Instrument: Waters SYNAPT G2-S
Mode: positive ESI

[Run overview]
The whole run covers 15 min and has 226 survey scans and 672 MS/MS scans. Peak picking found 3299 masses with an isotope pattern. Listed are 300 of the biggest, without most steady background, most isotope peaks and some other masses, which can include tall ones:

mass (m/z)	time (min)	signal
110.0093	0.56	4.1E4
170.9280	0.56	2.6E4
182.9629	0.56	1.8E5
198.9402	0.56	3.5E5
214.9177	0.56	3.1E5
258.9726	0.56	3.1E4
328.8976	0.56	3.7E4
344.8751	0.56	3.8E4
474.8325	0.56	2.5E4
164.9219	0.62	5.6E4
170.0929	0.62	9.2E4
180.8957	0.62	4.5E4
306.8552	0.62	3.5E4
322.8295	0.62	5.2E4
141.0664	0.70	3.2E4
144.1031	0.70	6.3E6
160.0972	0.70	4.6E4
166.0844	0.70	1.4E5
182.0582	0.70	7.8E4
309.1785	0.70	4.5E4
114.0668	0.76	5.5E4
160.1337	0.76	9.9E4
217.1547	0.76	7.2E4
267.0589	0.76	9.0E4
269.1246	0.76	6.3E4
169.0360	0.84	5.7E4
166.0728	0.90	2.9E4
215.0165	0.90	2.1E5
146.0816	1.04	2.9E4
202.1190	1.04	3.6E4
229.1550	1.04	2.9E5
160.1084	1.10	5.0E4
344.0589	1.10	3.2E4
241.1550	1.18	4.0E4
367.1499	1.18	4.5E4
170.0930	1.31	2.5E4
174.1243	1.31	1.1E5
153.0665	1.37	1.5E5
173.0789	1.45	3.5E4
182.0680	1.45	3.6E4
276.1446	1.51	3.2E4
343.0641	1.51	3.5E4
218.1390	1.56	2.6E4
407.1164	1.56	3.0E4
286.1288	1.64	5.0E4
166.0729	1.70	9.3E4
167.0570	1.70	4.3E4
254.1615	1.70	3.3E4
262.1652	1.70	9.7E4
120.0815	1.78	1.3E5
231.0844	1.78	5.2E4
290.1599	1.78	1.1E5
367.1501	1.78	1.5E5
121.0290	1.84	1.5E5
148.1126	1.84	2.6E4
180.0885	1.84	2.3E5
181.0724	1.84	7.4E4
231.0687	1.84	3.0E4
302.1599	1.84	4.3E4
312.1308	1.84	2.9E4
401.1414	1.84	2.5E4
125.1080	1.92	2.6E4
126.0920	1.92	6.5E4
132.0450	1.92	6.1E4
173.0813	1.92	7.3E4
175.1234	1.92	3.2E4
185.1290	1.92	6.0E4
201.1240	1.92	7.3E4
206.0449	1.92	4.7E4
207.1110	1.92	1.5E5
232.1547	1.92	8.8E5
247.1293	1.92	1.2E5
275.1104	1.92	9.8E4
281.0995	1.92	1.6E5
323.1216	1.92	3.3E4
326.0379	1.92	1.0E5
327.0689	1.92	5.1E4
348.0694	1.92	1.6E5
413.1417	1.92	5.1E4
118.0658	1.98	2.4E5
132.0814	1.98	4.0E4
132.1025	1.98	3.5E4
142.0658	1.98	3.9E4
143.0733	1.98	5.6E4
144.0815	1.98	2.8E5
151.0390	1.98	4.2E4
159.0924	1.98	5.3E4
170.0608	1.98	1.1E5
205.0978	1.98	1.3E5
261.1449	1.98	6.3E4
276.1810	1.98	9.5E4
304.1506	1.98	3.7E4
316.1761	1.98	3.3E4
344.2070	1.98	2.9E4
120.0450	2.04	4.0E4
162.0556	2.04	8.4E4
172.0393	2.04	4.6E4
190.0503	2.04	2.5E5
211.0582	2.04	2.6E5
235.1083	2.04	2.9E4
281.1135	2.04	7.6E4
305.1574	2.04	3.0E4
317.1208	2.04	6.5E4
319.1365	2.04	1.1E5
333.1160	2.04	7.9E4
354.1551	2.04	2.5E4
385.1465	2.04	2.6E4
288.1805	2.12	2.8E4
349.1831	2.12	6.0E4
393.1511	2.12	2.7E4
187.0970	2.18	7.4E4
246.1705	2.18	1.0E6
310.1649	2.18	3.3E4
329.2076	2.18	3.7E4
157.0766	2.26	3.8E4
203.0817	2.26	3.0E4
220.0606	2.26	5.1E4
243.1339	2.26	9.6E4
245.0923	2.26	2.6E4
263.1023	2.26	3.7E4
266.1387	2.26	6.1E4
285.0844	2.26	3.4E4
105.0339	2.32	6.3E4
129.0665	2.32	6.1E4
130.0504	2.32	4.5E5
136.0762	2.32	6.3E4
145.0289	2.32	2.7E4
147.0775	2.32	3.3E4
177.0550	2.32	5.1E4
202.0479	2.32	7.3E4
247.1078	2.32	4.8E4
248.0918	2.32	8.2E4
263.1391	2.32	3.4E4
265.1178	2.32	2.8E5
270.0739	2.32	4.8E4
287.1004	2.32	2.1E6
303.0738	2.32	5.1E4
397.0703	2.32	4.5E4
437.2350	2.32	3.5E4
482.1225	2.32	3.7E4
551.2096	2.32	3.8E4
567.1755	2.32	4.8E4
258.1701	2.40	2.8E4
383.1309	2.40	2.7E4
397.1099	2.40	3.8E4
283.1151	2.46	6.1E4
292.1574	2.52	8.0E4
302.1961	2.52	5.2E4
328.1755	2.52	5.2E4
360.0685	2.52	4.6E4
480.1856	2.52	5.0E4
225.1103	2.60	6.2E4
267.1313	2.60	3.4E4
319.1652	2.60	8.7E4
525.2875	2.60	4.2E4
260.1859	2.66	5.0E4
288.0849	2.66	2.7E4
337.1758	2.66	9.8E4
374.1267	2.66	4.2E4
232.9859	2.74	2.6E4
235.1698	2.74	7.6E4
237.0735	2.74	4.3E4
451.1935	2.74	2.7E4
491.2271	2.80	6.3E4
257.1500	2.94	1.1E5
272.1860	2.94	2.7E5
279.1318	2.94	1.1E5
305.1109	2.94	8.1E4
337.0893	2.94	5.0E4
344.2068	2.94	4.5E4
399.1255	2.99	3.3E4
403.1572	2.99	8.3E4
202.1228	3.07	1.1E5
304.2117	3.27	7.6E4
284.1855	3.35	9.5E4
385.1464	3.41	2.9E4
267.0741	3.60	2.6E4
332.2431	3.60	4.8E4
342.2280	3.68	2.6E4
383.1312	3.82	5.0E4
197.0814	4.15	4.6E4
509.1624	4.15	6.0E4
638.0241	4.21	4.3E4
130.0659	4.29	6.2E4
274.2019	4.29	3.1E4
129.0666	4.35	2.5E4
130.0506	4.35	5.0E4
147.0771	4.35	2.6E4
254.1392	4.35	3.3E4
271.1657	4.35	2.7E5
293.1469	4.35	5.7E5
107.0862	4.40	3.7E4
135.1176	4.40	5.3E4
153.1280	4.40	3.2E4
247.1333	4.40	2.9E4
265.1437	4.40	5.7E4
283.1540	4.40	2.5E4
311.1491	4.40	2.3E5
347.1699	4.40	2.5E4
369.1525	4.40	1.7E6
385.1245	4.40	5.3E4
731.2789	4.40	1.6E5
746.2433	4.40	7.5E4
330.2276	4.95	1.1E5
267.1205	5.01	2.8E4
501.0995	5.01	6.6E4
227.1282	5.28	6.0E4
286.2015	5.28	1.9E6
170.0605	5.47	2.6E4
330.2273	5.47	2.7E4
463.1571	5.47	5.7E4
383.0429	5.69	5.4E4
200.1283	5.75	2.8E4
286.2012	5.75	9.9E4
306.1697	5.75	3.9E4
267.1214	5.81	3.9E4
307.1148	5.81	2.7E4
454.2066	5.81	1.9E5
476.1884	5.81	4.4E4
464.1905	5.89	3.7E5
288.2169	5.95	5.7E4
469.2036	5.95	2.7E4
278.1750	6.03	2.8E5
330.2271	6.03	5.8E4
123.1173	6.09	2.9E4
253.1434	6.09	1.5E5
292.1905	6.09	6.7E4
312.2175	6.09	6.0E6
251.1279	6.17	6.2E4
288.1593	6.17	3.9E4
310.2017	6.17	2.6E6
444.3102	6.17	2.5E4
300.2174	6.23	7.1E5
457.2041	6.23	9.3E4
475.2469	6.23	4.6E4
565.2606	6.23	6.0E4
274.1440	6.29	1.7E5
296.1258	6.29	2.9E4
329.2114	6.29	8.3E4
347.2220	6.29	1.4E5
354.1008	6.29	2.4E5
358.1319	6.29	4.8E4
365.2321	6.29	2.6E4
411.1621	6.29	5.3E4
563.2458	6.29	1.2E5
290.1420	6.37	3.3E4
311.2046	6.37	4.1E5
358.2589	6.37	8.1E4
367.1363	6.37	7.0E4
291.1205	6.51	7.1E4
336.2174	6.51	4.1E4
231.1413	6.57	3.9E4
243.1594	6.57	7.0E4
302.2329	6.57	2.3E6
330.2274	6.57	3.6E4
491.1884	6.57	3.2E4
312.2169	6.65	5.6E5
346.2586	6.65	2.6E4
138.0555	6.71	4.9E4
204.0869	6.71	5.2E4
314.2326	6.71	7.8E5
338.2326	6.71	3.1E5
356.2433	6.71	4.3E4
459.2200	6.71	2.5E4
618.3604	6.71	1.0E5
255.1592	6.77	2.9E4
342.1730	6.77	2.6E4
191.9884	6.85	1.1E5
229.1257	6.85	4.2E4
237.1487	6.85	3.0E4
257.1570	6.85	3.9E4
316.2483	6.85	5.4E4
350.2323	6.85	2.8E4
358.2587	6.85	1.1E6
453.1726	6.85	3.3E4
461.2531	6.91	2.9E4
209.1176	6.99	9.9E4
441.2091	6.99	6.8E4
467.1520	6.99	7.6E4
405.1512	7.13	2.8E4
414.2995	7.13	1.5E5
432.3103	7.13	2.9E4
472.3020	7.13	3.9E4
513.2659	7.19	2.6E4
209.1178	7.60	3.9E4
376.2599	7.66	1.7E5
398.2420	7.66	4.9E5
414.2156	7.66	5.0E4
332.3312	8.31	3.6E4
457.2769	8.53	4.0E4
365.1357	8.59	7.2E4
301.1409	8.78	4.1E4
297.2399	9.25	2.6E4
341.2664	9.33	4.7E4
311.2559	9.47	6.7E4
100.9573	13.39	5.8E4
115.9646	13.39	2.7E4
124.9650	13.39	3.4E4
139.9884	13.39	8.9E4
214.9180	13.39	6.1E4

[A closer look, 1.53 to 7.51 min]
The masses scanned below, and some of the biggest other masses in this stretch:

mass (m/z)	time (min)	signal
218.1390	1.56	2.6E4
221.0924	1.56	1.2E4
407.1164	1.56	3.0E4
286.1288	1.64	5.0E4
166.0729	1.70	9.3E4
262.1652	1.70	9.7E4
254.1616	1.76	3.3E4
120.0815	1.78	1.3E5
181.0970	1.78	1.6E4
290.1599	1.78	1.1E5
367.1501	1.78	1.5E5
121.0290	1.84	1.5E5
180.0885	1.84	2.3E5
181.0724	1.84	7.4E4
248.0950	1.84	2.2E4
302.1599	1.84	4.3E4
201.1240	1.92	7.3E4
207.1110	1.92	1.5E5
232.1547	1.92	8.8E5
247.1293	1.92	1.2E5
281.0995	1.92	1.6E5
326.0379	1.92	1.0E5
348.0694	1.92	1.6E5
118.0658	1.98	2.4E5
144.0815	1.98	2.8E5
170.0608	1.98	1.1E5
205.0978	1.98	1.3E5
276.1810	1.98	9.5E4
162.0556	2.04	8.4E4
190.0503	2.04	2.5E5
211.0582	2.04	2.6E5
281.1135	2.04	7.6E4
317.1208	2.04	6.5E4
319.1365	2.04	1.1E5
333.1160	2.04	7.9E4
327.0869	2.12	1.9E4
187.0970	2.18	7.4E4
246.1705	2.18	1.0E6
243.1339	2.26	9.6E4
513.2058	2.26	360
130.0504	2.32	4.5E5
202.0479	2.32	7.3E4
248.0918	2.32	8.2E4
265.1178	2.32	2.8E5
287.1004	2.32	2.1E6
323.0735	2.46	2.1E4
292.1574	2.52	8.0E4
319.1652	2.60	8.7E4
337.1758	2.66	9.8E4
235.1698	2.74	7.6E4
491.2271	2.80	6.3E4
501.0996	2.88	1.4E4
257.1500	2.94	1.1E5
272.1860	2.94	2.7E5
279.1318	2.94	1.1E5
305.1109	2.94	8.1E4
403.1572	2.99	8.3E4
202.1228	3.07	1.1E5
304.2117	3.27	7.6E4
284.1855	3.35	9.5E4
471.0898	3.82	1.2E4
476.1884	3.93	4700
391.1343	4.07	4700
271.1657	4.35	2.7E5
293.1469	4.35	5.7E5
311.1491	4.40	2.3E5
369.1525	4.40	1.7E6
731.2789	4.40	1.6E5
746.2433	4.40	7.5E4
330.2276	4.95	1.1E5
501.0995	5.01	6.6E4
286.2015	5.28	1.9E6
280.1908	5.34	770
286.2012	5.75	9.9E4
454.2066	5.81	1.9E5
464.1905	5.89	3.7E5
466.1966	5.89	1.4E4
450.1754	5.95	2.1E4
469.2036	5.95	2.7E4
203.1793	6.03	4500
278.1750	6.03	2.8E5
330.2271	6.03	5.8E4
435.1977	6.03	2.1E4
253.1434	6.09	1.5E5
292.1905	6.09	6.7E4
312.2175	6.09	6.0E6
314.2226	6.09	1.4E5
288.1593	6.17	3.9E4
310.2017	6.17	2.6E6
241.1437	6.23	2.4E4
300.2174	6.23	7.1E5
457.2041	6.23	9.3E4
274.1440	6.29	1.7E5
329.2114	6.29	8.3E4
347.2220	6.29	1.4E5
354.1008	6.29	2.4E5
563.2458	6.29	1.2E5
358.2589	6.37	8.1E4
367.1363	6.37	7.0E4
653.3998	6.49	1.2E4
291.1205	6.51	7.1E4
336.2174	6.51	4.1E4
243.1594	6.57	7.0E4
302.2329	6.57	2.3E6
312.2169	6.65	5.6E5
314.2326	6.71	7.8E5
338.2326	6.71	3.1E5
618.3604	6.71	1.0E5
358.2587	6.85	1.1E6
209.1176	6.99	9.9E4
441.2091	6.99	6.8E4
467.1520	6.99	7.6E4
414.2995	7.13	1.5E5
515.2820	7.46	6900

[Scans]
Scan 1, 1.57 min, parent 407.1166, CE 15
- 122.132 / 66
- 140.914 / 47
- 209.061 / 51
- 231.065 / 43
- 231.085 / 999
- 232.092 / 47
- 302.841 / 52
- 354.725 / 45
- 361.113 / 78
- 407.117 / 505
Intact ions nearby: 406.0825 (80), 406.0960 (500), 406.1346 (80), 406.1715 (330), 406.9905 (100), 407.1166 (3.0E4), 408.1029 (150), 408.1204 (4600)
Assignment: Tentative composition C14H24NaO12+. This scan alone may not settle the call. (p = 0.69).
Assigned peaks: 209.061 = C14H9O2+ | 361.113 = C13H22NaO10+ loss of CH2O2 | 407.117 = C14H24NaO12+ (precursor)

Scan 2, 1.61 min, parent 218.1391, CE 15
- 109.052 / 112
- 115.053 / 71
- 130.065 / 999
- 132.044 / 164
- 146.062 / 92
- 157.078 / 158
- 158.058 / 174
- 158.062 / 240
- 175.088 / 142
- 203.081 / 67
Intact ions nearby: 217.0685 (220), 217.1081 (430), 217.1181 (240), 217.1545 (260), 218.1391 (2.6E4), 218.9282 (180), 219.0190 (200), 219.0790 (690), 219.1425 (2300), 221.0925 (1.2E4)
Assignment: Tentative formulas, best first: C10H20NO4+, score 0.24.

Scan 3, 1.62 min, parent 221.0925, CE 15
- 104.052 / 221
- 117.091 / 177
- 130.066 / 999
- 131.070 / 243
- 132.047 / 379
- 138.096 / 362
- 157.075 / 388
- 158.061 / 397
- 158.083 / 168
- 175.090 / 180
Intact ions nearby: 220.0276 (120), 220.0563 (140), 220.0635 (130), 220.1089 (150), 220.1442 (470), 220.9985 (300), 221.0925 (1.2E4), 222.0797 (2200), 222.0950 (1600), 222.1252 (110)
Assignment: Tentative composition C11H13N2O3+.

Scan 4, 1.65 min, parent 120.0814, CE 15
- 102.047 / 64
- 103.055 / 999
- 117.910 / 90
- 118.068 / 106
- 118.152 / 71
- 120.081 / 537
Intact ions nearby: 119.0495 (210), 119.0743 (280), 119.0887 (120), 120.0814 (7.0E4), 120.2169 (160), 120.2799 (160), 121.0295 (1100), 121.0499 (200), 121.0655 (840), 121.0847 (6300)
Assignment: Tentative composition C8H10N+. This scan alone may not settle the call. (p = 0.90).
Assigned peaks: 103.055 = C8H7+ loss of NH3 | 120.081 = C8H10N+ (precursor)

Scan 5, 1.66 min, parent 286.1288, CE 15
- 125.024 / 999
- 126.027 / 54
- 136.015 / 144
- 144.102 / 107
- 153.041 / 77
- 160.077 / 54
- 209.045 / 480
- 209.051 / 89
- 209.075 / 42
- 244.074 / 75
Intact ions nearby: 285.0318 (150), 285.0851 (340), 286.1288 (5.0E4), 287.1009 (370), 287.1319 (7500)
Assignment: C13H20NO6+; most likely C13H19NO6 as [M+H]+. No structure assigned. (p = 0.75).
Assigned peaks: 125.024 = C6H5O3+ | 144.102 = C7H14NO2+ | 153.041 = C4H9O6+ | 209.045 = C10H9O5+
Chance of each structure for C13H19NO6 [M+H]+: 0.51 5-hydroxymethyl-2-furoylcarnitine, C[N+](C)(C)CC(CC(=O)[O-])OC(=O)c1ccc(CO)o1 | 0.49 something else

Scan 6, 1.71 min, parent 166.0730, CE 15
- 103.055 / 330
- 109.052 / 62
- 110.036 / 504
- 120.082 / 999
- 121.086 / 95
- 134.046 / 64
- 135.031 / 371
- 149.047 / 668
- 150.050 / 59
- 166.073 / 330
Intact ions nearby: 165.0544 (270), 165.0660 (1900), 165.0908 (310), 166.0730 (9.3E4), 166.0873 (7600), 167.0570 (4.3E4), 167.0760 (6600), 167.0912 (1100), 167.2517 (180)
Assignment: C6H8N5O+; most likely C6H7N5O as [M+H]+. No structure assigned. (p = 0.99). Class: Imidazopyrimidines.
Assigned peaks: 109.052 = C4H5N4+ loss of C2H3NO | 110.036 = C4H4N3O+ loss of C2H4N2 | 134.046 = C5H4N5+ loss of CH4O | 135.031 = C5H3N4O+ loss of CH5N | 149.047 = C6H5N4O+ loss of NH3 | 166.073 = C6H8N5O+ (precursor)
Chance of each structure for C6H7N5O [M+H]+: 0.19 1-Methylguanine, Cn1c(N)nc2nc[nH]c2c1=O | 0.06 2-(methylamino)-1,7-dihydropurin-6-one, CNc1nc2nc[nH]c2c(=O)[nH]1 | 0.05 Cn1c(=O)[nH]c2[nH]cnc2c1=N | 0.70 something else

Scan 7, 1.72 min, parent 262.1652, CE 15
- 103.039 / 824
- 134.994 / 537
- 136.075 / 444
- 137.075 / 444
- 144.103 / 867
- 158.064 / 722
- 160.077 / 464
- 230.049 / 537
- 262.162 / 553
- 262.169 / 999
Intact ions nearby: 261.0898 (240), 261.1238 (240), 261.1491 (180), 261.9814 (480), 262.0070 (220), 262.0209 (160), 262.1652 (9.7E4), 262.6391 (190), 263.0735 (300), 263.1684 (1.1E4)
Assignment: Fragments with one fitting formula: 103.039 C4H7O3+.

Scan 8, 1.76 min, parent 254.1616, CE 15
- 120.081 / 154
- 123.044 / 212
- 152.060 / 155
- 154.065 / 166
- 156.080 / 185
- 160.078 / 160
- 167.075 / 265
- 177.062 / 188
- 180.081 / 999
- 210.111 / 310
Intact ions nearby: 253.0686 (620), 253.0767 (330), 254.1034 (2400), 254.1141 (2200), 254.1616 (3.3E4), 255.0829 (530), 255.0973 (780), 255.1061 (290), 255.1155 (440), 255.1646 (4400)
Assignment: The ion is C11H20N5O2+. This scan alone may not settle the call. Much of the strong signal is not assigned to this ion.

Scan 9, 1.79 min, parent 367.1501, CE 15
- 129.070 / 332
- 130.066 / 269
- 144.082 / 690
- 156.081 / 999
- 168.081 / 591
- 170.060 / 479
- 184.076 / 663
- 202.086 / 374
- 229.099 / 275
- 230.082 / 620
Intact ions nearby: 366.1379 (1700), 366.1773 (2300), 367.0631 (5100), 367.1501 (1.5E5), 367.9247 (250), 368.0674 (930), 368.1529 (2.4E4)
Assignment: Tentative formulas, best first: C17H23N2O7+, score 0.76; C14H27N2O7S+, score 0.21. The first would be C17H22N2O7 as [M+H]+. Assuming C17H23N2O7+: assigned ions: 230.082 C13H12NO3+, 229.099 C13H13N2O2+, 202.086 C12H12NO2+, 184.076 C12H10NO+, 170.060 C11H8NO+, 168.081 C12H10N+, 156.081 C11H10N+, 144.082 C10H10N+, 130.066 C9H8N+, 129.070 C10H9+.

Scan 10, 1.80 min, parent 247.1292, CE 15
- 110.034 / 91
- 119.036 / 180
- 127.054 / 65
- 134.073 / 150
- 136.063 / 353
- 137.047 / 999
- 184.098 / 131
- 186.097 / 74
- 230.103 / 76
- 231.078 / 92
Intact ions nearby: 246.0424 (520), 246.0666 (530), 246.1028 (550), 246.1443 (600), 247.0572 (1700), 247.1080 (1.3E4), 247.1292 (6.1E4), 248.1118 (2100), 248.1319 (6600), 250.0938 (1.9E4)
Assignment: Tentative composition C10H19N2O5+. This scan alone may not settle the call. (p = 0.68).
Assigned peaks: 184.098 = C9H14NO3+ loss of CH5NO2 | 230.103 = C10H16NO5+ loss of NH3

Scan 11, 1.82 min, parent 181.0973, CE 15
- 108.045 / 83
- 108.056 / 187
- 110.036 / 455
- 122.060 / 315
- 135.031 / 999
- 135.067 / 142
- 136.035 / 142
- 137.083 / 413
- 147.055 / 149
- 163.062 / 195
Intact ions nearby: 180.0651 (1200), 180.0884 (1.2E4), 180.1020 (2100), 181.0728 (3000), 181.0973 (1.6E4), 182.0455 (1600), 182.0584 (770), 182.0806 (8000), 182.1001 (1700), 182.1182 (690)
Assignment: Tentative composition C9H13N2O2+. (p = 0.79).
Assigned peaks: 108.045 = C6H6NO+ loss of C3H7NO | 122.060 = C7H8NO+ loss of C2H5NO | 147.055 = C8H7N2O+

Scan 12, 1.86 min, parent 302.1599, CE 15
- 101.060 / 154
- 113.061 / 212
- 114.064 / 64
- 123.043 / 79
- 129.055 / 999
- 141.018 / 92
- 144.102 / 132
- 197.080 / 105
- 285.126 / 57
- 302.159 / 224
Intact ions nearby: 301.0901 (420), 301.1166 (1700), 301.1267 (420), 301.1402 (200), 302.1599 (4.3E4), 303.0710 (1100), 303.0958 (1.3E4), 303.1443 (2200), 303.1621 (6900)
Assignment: Tentative composition C14H24NO6+. (p = 0.60).
Assigned peaks: 101.060 = C5H9O2+ | 113.061 = C6H9O2+ | 123.043 = C7H7O2+ | 129.055 = C6H9O3+ | 141.018 = C6H5O4+ | 144.102 = C7H14NO2+ | 197.080 = C10H13O4+ | 302.159 = C14H24NO6+ (precursor)

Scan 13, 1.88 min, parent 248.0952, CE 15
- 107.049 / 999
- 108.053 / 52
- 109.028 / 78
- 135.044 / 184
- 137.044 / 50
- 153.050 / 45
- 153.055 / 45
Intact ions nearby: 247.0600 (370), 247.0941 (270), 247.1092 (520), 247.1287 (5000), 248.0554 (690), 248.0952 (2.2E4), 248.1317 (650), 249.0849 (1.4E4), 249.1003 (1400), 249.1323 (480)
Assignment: Tentative formulas, best first: C10H18NO4S+, score 0.47.

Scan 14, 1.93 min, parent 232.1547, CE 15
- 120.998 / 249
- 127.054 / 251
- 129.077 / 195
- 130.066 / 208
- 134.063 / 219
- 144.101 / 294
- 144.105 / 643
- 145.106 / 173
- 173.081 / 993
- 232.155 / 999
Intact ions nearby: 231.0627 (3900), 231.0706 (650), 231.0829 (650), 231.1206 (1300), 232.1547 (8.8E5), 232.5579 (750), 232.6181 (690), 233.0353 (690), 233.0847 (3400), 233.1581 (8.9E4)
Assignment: Tentative composition C11H22NO4+. This scan alone may not settle the call.

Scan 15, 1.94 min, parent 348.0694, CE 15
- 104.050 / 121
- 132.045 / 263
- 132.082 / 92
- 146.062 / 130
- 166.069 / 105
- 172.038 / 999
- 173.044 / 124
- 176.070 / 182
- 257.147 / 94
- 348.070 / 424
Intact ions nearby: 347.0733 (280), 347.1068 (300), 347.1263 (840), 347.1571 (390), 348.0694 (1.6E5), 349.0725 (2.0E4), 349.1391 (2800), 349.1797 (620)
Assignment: C14H15NNaO8+; most likely C14H15NO8 as [M+Na]+. No structure assigned. (p = 0.72). Class: Organooxygen compounds. This scan alone may not settle the call.
Assigned peaks: 104.050 = C7H6N+ | 132.045 = C8H6NO+ | 132.082 = C9H10N+ | 146.062 = C9H8NO+ | 172.038 = C8H7NNaO2+ | 348.070 = C14H15NNaO8+ (precursor)

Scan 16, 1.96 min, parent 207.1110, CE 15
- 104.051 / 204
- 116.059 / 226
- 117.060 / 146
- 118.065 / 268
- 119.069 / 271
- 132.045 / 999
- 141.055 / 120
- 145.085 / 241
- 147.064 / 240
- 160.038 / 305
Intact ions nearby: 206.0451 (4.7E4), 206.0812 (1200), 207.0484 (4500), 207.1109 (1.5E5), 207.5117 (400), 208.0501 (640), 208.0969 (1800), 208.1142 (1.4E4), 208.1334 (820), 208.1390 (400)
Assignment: Unknown.

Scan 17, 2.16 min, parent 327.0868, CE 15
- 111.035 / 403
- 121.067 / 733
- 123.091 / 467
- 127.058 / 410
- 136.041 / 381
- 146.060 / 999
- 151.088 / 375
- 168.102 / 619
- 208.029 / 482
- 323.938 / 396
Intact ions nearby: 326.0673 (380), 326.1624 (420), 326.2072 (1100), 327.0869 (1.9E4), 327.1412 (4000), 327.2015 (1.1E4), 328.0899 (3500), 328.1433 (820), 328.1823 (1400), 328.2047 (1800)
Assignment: Not annotated.

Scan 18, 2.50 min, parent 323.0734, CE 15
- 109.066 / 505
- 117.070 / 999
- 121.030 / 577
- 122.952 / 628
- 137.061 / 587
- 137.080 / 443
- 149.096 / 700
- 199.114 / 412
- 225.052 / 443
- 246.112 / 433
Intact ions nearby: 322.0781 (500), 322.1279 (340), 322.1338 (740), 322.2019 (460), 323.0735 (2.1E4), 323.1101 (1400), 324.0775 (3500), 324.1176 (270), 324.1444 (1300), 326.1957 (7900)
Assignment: Fragments with one fitting formula: 109.066 C7H9O+.

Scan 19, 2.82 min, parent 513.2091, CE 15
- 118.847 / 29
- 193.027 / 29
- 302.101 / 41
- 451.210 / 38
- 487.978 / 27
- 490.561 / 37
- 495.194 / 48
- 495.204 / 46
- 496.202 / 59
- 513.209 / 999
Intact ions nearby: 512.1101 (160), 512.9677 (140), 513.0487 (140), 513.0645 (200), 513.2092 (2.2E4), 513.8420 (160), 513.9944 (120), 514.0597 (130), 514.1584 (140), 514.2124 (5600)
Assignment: Tentative composition C26H34NaO9+.

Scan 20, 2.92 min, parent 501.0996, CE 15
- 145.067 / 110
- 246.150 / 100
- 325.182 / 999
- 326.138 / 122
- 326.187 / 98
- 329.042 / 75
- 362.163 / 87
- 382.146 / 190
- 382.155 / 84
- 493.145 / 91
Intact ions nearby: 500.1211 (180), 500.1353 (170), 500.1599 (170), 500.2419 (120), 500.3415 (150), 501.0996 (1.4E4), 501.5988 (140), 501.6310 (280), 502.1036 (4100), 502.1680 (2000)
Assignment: Tentative composition C22H22NaO12+. This scan alone may not settle the call. Much of the strong signal is not assigned to this ion.

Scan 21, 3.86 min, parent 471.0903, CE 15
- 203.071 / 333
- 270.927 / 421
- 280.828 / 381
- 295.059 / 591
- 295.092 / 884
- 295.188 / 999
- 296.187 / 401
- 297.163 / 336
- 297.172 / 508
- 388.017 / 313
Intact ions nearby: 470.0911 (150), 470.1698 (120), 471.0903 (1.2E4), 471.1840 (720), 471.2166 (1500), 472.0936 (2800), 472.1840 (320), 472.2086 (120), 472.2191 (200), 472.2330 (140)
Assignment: Tentative composition C21H20NaO11+. This scan alone may not settle the call.

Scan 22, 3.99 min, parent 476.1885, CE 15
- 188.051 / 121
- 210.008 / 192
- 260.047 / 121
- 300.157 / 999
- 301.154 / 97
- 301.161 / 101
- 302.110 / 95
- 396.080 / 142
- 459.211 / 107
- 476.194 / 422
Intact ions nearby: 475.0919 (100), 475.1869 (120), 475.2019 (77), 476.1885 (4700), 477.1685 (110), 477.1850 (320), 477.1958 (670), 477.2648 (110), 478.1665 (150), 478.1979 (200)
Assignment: C22H31NNaO9+; most likely C22H31NO9 as [M+Na]+. No structure assigned. Another ion of the same compound would help confirm this. (p = 0.89).
Assigned peaks: 300.157 = C16H23NNaO3+ | 476.194 = C22H31NNaO9+ (precursor)

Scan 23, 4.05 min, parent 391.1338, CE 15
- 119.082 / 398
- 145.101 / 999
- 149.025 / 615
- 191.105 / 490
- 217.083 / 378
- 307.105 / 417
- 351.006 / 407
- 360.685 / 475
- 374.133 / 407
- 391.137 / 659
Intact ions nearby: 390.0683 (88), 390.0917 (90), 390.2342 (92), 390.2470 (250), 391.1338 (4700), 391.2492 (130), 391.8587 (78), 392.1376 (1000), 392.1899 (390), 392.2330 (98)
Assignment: Fragments with one fitting formula: 145.101 C11H13+.

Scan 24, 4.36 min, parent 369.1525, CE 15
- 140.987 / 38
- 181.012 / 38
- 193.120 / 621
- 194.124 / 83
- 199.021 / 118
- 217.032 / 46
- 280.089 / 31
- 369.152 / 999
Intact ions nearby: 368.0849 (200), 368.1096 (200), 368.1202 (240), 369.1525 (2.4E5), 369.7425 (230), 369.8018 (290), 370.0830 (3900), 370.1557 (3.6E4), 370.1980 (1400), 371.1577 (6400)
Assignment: Tentative composition C16H26NaO8+. This scan alone may not settle the call. (p = 0.79).
Assigned peaks: 193.120 = C10H18NaO2+ | 199.021 = C6H8NaO6+ | 217.032 = C6H10NaO7+ | 369.152 = C16H26NaO8+ (precursor)

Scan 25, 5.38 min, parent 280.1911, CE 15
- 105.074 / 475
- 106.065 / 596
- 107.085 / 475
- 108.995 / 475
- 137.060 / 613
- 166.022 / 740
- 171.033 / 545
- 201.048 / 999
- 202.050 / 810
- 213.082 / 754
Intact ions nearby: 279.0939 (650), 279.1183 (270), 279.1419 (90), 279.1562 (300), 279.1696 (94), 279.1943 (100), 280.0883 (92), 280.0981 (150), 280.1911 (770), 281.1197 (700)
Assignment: Tentative composition C16H26NO3+. Much of the strong signal is not assigned to this ion. The spectrum may be mixed.

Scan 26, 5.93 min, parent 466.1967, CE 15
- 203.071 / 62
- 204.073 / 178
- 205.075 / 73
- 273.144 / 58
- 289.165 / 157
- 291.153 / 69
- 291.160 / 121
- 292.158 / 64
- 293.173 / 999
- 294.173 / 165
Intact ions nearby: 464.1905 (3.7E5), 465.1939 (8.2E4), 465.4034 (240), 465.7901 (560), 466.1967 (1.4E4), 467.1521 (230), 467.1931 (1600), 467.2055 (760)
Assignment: Tentative formulas, best first: C25H28N3O6+, score 0.21.

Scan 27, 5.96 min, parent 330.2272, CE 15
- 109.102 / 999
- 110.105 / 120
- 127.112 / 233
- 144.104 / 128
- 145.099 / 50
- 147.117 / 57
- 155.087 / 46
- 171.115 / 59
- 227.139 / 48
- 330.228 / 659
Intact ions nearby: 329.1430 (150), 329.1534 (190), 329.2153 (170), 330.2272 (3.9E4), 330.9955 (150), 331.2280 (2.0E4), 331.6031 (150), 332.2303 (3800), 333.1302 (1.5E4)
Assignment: Fragments with one fitting formula: 147.117 C11H15+, 109.102 C8H13+.

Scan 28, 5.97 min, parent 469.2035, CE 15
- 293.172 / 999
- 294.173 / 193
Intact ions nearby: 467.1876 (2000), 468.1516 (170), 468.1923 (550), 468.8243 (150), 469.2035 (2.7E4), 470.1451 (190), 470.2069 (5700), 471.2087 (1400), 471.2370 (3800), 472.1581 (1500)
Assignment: Tentative composition C21H34NaO10+. (p = 0.67).
Assigned peaks: 293.172 = C15H26NaO4+

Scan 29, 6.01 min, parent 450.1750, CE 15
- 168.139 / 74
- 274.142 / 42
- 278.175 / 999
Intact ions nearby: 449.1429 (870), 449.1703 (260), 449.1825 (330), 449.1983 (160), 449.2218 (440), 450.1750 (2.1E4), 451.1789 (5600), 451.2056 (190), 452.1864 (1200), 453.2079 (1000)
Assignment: The ion is C22H28NO9+. This scan alone may not settle the call. (p = 0.90).
Assigned peaks: 168.139 = C10H18NO+ | 274.142 = C16H20NO3+ | 278.175 = C16H24NO3+

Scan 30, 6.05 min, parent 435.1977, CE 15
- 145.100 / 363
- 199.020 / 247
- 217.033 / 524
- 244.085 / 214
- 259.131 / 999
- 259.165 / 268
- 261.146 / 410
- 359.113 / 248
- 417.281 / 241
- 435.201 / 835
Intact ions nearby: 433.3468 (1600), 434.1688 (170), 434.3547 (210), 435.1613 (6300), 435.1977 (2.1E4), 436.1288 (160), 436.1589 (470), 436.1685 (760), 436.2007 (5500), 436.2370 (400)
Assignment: Precursor loses C6H8O6 to 259.165.

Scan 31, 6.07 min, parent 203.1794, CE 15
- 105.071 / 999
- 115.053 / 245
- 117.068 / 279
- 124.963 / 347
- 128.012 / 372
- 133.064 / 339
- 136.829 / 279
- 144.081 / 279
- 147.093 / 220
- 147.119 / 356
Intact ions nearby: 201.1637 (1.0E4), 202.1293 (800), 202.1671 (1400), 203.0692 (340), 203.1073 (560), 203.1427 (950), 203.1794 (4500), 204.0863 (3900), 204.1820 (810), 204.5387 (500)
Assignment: Tentative composition C15H23+. Much of the strong signal is not assigned to this ion. The spectrum may be mixed.

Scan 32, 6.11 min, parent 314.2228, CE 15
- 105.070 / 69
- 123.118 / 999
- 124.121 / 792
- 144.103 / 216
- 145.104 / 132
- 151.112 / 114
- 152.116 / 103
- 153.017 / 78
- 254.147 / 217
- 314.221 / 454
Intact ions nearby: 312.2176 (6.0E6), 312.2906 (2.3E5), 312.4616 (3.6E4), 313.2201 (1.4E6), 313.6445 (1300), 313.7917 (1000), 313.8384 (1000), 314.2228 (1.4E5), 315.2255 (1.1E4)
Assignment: Fragments with one fitting formula: 123.118 C9H15+, 105.070 C8H9+.

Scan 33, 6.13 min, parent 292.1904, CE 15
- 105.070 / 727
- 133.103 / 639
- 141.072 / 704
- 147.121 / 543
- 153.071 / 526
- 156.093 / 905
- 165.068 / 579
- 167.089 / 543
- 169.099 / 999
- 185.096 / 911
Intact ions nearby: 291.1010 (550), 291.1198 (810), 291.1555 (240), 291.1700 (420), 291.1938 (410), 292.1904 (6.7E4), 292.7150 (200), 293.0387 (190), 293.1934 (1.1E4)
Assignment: Tentative composition C17H26NO3+. Much of the strong signal is not assigned to this ion.

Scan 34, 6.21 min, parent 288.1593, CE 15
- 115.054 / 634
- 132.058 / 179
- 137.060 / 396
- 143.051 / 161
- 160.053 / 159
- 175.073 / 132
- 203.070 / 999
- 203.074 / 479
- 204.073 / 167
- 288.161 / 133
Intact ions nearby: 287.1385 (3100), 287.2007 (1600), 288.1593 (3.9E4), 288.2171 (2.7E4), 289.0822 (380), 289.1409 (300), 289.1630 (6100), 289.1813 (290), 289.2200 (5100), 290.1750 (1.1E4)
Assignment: [M+H]+ of C17H21NO3; best candidate, uncertain: Feruperin, COc1cc(C=CC=CC(=O)N2CCCCC2)ccc1O. (p = 0.69).
Assigned peaks: 115.054 = C9H7+ | 137.060 = C8H9O2+ | 203.070 = C12H11O3+ loss of C5H11N | 288.161 = C17H22NO3+ (precursor)
Chance of each structure for C17H21NO3 [M+H]+: 0.69 Feruperin, COc1cc(C=CC=CC(=O)N2CCCCC2)ccc1O | 0.03 COc1ccc(C=CC=CC(=O)N2CCCCC2)cc1O (in silico) | 0.28 something else

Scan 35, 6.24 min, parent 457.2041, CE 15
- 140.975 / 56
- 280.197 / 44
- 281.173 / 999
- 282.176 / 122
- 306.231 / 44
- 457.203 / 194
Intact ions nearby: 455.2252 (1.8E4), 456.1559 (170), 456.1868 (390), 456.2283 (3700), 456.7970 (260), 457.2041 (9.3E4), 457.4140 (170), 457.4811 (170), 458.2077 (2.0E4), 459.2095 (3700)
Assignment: Likely metal adduct ion. (p = 0.64)

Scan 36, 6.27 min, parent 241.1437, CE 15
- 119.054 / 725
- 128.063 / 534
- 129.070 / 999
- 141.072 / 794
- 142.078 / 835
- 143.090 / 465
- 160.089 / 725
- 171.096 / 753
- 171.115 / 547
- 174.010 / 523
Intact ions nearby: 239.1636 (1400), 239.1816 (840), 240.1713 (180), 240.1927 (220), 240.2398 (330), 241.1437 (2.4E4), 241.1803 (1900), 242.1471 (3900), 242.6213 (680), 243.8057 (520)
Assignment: Tentative composition C13H21O4+. This spectrum alone may not be enough to confirm it. Much of the strong signal is not assigned to this ion.

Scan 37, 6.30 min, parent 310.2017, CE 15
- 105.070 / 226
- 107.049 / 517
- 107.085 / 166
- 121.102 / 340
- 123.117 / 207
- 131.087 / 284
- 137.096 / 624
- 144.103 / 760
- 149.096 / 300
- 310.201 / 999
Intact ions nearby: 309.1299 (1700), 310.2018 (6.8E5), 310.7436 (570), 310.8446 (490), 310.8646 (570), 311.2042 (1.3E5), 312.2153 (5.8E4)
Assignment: Tentatively the lipid CAR 10:3 (C17H27NO4, [M+H]+). (p = 0.56).
Assigned peaks: 105.070 = C8H9+ | 107.049 = C7H7O+ | 107.085 = C8H11+ | 121.102 = C9H13+ | 123.117 = C9H15+ | 131.087 = C10H11+ | 137.096 = C9H13O+ | 144.103 = C7H14NO2+ | 149.096 = C10H13O+ | 310.201 = C17H28NO4+ (precursor)

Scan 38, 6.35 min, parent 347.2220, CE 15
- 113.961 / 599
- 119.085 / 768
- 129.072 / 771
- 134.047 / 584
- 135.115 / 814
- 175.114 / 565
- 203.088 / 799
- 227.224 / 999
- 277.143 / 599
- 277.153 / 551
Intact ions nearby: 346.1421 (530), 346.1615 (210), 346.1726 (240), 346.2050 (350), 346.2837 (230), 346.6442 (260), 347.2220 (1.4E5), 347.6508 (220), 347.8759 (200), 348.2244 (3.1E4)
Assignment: Tentative composition C21H31O4+. Much of the strong signal is not assigned to this ion.

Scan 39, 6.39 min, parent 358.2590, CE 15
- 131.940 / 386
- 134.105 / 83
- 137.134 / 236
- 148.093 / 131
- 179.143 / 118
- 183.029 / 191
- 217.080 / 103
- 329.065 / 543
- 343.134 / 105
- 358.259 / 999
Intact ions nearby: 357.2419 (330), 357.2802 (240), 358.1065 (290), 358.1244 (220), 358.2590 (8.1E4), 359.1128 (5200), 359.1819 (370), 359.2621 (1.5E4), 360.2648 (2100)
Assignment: Fragments with one fitting formula: 137.134 C10H17+.

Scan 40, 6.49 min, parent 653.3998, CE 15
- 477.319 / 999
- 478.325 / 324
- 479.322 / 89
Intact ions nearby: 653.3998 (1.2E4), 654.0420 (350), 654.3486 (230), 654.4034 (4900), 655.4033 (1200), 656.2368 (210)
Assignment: C34H57N2O10+; most likely C34H56N2O10 as [M+H]+. No structure assigned. (p = 0.92). Class: Steroids and steroid derivatives. This scan alone may not settle the call.
Assigned peaks: 479.322 = C24H47O9+

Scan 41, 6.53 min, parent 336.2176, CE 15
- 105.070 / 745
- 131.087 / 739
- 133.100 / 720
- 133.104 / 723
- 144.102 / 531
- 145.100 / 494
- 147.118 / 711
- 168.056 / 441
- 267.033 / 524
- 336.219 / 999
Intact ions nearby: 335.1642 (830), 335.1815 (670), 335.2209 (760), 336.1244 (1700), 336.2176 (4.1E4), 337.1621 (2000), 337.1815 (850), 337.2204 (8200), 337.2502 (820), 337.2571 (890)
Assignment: The ion is C19H30NO4+. This scan alone may not settle the call.

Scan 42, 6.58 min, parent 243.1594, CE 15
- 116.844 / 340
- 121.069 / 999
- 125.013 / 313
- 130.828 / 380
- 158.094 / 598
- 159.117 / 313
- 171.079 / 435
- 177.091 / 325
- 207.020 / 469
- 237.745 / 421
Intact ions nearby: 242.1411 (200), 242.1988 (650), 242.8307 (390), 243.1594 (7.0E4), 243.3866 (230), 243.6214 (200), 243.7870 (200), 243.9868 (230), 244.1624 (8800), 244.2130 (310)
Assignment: Tentative composition C13H23O4+. May be an in-source fragment. Much of the strong signal is not assigned to this ion.

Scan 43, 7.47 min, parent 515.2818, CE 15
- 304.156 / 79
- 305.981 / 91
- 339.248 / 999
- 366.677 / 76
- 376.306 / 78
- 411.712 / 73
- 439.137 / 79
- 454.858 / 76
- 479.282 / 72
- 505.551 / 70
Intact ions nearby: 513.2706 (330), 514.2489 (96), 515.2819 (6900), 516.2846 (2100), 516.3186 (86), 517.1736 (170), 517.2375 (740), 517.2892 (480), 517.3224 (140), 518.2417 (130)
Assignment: Precursor loses C6H8O6 to 339.248.

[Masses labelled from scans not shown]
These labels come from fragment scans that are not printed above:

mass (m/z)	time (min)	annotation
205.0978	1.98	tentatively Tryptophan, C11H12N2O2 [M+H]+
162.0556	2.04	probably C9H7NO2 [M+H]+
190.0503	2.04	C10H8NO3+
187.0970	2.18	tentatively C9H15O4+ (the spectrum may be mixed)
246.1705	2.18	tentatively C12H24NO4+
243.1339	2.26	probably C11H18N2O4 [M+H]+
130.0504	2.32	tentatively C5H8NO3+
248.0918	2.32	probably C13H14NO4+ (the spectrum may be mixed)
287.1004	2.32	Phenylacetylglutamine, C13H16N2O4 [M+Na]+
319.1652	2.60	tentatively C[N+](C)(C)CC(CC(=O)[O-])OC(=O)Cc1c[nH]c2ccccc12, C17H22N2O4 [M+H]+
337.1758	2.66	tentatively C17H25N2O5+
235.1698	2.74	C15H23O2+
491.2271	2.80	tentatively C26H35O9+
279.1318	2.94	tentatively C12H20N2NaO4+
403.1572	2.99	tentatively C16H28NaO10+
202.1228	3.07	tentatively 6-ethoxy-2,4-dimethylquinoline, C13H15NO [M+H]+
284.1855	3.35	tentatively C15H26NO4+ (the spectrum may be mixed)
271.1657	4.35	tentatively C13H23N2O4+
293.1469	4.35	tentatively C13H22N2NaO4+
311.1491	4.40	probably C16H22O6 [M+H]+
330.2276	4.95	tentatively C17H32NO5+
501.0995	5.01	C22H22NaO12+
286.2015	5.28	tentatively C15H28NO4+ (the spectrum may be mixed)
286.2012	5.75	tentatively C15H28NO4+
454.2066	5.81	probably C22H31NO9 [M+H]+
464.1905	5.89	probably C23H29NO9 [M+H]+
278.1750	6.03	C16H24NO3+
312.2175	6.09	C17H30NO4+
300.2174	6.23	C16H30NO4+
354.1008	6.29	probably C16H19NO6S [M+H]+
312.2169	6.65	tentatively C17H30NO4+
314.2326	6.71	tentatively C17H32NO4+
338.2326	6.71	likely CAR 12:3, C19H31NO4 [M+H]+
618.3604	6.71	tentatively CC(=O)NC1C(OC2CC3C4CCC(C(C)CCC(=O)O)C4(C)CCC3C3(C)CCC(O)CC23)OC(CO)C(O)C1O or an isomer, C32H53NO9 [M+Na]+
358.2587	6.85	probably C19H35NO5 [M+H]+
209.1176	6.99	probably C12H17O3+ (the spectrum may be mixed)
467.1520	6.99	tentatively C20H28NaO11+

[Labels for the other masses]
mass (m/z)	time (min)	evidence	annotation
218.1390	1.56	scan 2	unassigned
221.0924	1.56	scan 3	tentatively C11H13N2O3+
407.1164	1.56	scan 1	tentatively C14H24NaO12+
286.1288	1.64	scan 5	probably C13H19NO6 [M+H]+
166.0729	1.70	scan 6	probably C6H7N5O [M+H]+
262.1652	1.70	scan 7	unassigned
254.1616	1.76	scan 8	probably C11H20N5O2+ (the spectrum may be mixed)
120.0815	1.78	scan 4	tentatively C8H10N+
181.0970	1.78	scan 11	tentatively C9H13N2O2+
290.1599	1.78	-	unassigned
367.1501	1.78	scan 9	unassigned
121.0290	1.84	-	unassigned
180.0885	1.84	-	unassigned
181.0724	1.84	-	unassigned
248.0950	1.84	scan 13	unassigned
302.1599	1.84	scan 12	tentatively C14H24NO6+
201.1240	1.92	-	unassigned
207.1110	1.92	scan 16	unassigned
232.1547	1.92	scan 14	tentatively C11H22NO4+
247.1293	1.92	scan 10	tentatively C10H19N2O5+
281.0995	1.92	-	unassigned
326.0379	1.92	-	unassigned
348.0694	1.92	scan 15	probably C14H15NO8 [M+Na]+
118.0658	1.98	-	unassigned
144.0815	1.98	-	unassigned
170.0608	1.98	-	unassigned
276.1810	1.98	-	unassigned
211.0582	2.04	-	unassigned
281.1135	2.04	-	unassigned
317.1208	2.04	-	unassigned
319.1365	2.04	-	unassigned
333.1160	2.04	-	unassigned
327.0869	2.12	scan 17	unassigned
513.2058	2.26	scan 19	tentatively C26H34NaO9+
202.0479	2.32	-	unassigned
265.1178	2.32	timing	probably [M+H]+ of the molecule that gives 287.1004 (Phenylacetylglutamine)
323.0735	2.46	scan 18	unassigned
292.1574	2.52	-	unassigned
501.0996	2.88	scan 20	tentatively C22H22NaO12+ (the spectrum may be mixed)
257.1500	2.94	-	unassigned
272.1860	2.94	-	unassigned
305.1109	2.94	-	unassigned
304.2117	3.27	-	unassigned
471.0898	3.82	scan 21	tentatively C21H20NaO11+
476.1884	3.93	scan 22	probably C22H31NO9 [M+Na]+
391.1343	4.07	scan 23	unassigned
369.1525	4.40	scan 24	tentatively C16H26NaO8+
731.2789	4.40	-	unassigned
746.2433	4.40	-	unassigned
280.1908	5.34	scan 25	tentatively C16H26NO3+ (the spectrum may be mixed)
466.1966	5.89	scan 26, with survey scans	probably an isotope peak of 464.1905
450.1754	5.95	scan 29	probably C22H28NO9+
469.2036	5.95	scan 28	tentatively C21H34NaO10+
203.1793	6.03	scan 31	tentatively C15H23+ (the spectrum may be mixed)
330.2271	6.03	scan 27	unassigned
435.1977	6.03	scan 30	unassigned
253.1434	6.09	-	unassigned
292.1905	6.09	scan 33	tentatively C17H26NO3+ (the spectrum may be mixed)
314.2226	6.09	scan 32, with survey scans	probably an isotope peak of 312.2175
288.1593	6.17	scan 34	tentatively Feruperin, C17H21NO3 [M+H]+
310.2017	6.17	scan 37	tentatively CAR 10:3, C17H27NO4 [M+H]+
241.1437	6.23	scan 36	tentatively C13H21O4+ (the spectrum may be mixed)
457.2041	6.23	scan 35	probably a metal adduct ion
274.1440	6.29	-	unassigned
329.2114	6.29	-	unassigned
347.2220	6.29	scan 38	tentatively C21H31O4+ (the spectrum may be mixed)
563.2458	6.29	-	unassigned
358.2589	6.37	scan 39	unassigned
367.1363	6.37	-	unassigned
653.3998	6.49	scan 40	probably C34H56N2O10 [M+H]+
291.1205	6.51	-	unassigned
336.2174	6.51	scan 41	probably C19H30NO4+
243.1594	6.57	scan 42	tentatively C13H23O4+ (the spectrum may be mixed)
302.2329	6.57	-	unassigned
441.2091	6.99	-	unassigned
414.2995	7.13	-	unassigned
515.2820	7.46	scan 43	unassigned

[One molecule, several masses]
- At 2.32 min, 2 masses probably come from one molecule, Phenylacetylglutamine (C13H16N2O4): 287.1004 [M+Na]+ and 265.1178 [M+H]+.